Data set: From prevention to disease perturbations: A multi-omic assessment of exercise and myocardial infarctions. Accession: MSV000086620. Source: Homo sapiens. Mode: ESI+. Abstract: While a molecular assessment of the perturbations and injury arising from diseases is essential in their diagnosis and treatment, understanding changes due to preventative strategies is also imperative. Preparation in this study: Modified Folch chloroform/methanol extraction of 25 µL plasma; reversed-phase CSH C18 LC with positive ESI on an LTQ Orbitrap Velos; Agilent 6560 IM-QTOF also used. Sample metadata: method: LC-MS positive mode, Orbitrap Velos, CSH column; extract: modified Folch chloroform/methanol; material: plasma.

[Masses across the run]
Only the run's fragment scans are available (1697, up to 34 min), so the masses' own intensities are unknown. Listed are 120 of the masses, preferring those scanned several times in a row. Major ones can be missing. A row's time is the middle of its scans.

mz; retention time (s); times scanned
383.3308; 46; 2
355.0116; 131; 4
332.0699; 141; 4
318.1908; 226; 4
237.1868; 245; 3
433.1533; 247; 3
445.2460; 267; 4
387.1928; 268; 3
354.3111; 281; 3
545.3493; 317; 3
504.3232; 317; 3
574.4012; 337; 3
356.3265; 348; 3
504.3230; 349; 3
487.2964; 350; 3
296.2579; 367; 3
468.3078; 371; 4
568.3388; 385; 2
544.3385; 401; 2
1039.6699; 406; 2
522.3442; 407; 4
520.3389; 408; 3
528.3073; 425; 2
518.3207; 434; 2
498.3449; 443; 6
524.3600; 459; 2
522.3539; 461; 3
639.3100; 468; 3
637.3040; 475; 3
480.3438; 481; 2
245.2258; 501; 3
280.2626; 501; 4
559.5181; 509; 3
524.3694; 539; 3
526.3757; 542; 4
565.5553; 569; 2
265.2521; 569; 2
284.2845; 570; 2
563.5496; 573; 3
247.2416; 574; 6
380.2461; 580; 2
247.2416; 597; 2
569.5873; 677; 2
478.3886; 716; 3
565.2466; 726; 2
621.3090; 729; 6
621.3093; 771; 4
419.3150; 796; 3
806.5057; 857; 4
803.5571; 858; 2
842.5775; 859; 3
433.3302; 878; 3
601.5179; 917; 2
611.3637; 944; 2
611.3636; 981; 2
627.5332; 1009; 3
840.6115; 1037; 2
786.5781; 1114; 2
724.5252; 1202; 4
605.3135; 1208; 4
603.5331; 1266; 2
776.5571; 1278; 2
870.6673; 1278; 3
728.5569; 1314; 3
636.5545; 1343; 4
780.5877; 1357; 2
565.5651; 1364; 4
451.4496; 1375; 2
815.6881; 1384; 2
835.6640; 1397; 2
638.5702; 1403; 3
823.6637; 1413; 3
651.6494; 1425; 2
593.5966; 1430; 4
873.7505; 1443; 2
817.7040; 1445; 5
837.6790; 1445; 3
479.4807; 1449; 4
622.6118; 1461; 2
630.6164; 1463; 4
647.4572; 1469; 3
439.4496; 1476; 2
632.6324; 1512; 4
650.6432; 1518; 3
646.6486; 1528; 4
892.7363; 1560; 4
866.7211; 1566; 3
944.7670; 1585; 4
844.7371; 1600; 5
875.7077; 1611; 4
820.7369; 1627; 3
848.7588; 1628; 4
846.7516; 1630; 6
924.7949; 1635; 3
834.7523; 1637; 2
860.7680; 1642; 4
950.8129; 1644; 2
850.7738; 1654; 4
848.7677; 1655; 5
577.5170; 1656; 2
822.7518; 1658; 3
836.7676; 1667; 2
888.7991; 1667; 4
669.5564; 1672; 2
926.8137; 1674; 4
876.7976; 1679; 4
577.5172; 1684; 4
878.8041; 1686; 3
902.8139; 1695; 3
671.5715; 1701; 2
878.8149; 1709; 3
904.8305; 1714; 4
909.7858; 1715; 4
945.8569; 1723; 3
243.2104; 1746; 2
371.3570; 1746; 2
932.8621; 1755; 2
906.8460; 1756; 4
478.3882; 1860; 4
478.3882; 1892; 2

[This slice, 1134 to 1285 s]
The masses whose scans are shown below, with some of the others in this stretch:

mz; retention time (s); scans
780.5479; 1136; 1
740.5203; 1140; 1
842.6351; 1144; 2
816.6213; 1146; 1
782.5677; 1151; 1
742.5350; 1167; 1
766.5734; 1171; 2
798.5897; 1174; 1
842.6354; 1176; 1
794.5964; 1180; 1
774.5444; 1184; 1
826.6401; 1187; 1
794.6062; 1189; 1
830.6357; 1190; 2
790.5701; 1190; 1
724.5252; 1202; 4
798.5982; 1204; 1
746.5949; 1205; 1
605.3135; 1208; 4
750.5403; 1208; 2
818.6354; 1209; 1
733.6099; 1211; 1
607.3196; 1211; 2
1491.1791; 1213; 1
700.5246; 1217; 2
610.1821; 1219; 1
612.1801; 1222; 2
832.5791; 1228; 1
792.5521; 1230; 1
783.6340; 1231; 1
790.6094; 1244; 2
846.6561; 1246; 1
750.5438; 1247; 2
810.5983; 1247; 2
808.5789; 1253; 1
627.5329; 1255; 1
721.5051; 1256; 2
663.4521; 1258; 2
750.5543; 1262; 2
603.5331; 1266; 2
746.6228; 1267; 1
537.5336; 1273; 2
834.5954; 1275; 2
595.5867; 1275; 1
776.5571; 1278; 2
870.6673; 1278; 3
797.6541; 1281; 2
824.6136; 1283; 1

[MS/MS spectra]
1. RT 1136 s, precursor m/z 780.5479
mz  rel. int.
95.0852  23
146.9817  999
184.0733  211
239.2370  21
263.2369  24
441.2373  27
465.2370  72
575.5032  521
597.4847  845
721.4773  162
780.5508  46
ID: C42H80NNaO8P+; most likely C42H80NO8P as [M+Na]+. No structure assigned. Likely class: Glycerophospholipids.
Assigned peaks:
780.5508 C42H80NNaO8P+ (precursor)
721.4773 C39H71NaO8P+ (C3H9N lost)
465.2370 C23H39NaO6P+
146.9817 C2H5NaO4P+

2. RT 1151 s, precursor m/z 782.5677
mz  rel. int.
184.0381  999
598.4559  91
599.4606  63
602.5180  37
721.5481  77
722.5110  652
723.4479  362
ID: Best ion formula, uncertain: C44H81NO8P+.

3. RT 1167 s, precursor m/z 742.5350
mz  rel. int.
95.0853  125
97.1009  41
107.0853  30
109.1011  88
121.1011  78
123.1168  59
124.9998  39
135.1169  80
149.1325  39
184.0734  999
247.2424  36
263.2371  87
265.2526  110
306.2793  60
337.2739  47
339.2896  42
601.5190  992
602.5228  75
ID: The ion is C41H77NO8P+. Likely class: Glycerophospholipids.
Assigned peaks:
601.5190 C39H69O4+
339.2896 C21H39O3+
337.2739 C21H37O3+
306.2793 C20H36NO+
265.2526 C18H33O+
263.2371 C18H31O+
184.0734 C5H15NO4P+
135.1169 C10H15+
123.1168 C9H15+
121.1011 C9H13+
109.1011 C8H13+
97.1009 C7H13+
95.0853 C7H11+

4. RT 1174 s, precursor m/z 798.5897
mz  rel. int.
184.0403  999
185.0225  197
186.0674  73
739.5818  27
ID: Best ion formula, uncertain: C45H83NO8P+. What was isolated is the M+2 isotope of that ion.

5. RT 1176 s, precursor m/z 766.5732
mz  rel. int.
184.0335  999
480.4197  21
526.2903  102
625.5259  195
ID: Best ion formula, uncertain: C44H81NO7P+. Some main peaks are unassigned, so the spectrum may be mixed.

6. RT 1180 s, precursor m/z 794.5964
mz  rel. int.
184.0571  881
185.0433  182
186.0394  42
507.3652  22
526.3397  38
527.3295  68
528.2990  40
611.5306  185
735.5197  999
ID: Best ion formula, uncertain: C46H83NO7P+. What was isolated is the M+2 isotope of that ion.

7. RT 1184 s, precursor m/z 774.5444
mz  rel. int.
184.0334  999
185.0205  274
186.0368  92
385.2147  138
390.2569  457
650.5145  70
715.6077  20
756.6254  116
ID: Best ion formula, uncertain: C45H77NO7P+. A better scan would help confirm this. Some main peaks are unassigned, so the spectrum may be mixed.

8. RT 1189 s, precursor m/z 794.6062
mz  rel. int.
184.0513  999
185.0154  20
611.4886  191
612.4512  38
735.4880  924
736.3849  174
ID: The ion is C46H85NO7P+. A better scan would help confirm this.

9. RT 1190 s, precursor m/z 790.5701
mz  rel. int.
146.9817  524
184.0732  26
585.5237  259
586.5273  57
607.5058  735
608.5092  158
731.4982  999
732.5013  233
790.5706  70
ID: C44H82NNaO7P+; most likely C44H82NO7P as [M+Na]+. No structure assigned. Likely class: Glycerophospholipids.
Assigned peaks:
790.5706 C44H82NNaO7P+ (precursor)
731.4982 C41H73NaO7P+ (C3H9N lost)
146.9817 C2H5NaO4P+

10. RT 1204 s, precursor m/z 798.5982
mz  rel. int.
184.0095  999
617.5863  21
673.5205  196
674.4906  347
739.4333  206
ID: Best ion formula, uncertain: C45H85NO8P+. A better scan would help confirm this.

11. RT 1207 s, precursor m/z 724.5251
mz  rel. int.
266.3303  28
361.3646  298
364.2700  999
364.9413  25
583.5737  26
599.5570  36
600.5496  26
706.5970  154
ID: Best ion formula, uncertain: C41H75NO7P+. A better scan would help confirm this.

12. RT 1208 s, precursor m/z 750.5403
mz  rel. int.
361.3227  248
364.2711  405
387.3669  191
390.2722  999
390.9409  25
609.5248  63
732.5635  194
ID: The ion is C43H77NO7P+. A better scan would help confirm this. Some main peaks are unassigned, so the spectrum may be mixed.

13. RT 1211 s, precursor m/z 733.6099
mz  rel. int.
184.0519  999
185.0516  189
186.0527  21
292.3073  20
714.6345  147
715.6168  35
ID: Formula candidates: C42H86O7P+, score 0.21.

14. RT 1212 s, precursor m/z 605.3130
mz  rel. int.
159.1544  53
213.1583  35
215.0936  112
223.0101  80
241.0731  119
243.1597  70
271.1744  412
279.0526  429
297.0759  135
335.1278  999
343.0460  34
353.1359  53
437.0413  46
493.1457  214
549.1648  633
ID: The ion is C33H51O6P2+. A better scan would help confirm this.

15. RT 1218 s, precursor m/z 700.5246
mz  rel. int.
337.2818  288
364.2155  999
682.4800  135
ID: Best ion formula, uncertain: C39H75NO7P+. A better scan would help confirm this.
Assigned peaks:
364.2155 C21H33O3P+•

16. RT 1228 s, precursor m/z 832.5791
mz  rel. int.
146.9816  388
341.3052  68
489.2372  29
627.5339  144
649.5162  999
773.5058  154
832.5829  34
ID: Tentatively the lipid PC 38:4 (C46H84NO8P, [M+Na]+).
Assigned peaks:
832.5829 C46H84NNaO8P+ (precursor)
773.5058 C43H75NaO8P+ (C3H9N lost)
341.3052 C21H41O3+
146.9816 C2H5NaO4P+

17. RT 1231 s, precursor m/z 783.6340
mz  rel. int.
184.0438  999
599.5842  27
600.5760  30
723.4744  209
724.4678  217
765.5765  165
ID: C45H88N2O6P+; most likely C45H87N2O6P as [M+H]+. No structure assigned. Likely class: Sphingolipids. A better scan would help confirm this.

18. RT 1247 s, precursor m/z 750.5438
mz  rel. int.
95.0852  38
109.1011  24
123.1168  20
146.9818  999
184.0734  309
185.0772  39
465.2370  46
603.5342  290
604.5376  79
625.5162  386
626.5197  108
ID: Best ion formula, uncertain: C43H77NO7P+.

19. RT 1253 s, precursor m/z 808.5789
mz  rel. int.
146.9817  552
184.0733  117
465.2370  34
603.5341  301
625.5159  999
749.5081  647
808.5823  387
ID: Best ion formula, uncertain: C44H84NNaO8P+. Likely class: Glycerophospholipids.
Assigned peaks:
808.5823 C44H84NNaO8P+ (precursor)
749.5081 C41H75NaO8P+ (C3H9N lost)
146.9817 C2H5NaO4P+

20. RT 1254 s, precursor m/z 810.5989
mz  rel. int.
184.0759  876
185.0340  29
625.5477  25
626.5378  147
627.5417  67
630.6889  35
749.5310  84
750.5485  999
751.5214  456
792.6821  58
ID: The ion is C46H85NO8P+.

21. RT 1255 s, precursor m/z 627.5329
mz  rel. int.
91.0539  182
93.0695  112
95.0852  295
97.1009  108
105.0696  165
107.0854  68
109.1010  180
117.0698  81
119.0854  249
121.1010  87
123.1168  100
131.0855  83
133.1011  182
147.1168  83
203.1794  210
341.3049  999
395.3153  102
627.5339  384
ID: Best ion formula, uncertain: C41H71O4+.
Assigned peaks:
627.5339 C41H71O4+ (precursor)
395.3153 C24H43O4+
341.3049 C21H41O3+
203.1794 C15H23+
147.1168 C11H15+
133.1011 C10H13+
131.0855 C10H11+
123.1168 C9H15+
121.1010 C9H13+
119.0854 C9H11+
117.0698 C9H9+
109.1010 C8H13+
107.0854 C8H11+
105.0696 C8H9+
97.1009 C7H13+
95.0852 C7H11+
93.0695 C7H9+
91.0539 C7H7+

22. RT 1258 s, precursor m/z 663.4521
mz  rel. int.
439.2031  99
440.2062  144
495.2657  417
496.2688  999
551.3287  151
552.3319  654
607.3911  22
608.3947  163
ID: Likely Tris(2,4-di-tert-butylphenyl)phosphate, CC(C)(C)c1ccc(OP(=O)(Oc2ccc(C(C)(C)C)cc2C(C)(C)C)Oc2ccc(C(C)(C)C)cc2C(C)(C)C)c(C(C)(C)C)c1 (C42H63O4P, [M+H]+).

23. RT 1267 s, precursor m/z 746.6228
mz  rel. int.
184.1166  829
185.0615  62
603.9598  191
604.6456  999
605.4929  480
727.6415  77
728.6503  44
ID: Best ion formula, uncertain: C42H86N2O6P+. What was isolated is the M+1 isotope of that ion.

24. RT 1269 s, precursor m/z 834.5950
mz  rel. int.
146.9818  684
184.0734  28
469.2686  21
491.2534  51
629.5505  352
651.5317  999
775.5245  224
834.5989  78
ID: Best ion formula, uncertain: C46H86NNaO8P+. Likely class: Glycerophospholipids.
Assigned peaks:
834.5989 C46H86NNaO8P+ (precursor)
775.5245 C43H77NaO8P+ (C3H9N lost)
629.5505 C41H73O4+
491.2534 C25H41NaO6P+
146.9818 C2H5NaO4P+

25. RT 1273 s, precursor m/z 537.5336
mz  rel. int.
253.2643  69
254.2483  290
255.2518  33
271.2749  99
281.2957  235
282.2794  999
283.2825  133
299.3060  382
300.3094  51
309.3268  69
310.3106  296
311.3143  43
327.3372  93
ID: [M+H]+ of C34H68N2O2; a weak lead is N-[2-(hexadecanoylamino)ethyl]hexadecanamide, CCCCCCCCCCCCCCCC(=O)NCCNC(=O)CCCCCCCCCCCCCCC or something close to it. Likely class: Fatty Acyls.
Assigned peaks:
327.3372 C20H43N2O+
310.3106 C20H40NO+
309.3268 C20H41N2+
299.3060 C18H39N2O+
282.2794 C18H36NO+
281.2957 C18H37N2+
271.2749 C16H35N2O+
254.2483 C16H32NO+
253.2643 C16H33N2+

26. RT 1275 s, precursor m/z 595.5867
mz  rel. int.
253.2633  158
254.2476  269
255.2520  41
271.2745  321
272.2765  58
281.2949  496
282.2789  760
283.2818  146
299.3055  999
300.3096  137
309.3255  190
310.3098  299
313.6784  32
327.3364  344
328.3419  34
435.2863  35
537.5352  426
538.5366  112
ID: Formula candidates: C36H75N4O2+, score 0.22.

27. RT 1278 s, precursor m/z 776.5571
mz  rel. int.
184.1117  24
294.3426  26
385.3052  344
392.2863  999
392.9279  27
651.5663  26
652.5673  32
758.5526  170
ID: Best ion formula, uncertain: C45H79NO7P+. A better scan would help confirm this.

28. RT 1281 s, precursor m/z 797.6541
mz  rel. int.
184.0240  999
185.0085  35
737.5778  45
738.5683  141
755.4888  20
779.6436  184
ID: The ion is C46H90N2O6P+. A better scan would help confirm this.

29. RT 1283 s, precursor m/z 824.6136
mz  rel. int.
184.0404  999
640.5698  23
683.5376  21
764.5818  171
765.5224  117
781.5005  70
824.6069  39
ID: Best ion formula, uncertain: C47H87NO8P+. A better scan would help confirm this.

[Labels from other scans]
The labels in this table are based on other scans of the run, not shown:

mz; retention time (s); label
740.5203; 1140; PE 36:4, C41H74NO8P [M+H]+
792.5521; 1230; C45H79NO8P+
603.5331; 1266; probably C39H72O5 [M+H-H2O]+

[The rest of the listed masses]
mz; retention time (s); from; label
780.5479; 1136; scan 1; probably C42H80NO8P [M+Na]+
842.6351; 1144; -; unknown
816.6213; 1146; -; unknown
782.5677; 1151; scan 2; tentatively C44H81NO8P+
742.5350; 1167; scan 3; C41H77NO8P+
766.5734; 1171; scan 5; tentatively C44H81NO7P+ (the spectrum may be mixed)
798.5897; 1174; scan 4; perhaps an isotope peak of C45H83NO8P+
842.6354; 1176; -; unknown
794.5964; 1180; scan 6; perhaps an isotope peak of C46H83NO7P+
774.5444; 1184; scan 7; tentatively C45H77NO7P+ (the spectrum may be mixed)
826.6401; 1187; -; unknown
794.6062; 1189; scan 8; probably C46H85NO7P+
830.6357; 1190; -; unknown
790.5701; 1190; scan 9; probably C44H82NO7P [M+Na]+
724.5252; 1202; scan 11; tentatively C41H75NO7P+
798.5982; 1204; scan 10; tentatively C45H85NO8P+
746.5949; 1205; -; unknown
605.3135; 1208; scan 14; probably C33H51O6P2+
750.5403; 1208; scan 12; probably C43H77NO7P+ (the spectrum may be mixed)
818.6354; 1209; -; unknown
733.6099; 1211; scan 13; unknown
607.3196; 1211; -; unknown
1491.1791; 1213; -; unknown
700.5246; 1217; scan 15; tentatively C39H75NO7P+
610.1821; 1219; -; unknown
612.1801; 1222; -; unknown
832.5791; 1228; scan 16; tentatively PC 38:4, C46H84NO8P [M+Na]+
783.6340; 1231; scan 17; probably C45H87N2O6P [M+H]+
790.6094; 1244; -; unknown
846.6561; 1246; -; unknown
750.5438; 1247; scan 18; tentatively C43H77NO7P+
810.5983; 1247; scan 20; probably C46H85NO8P+
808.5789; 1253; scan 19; tentatively C44H84NNaO8P+
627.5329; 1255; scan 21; tentatively C41H71O4+
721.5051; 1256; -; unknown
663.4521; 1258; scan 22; likely Tris(2,4-di-tert-butylphenyl)phosphate, C42H63O4P [M+H]+, usually a lab contaminant
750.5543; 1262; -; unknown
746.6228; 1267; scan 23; perhaps an isotope peak of C42H86N2O6P+
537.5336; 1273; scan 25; tentatively N-[2-(hexadecanoylamino)ethyl]hexadecanamide or an isomer, C34H68N2O2 [M+H]+, usually a lab contaminant
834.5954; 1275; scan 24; tentatively C46H86NNaO8P+
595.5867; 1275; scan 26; unknown
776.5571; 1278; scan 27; tentatively C45H79NO7P+
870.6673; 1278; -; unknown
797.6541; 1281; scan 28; probably C46H90N2O6P+
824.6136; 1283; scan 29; tentatively C47H87NO8P+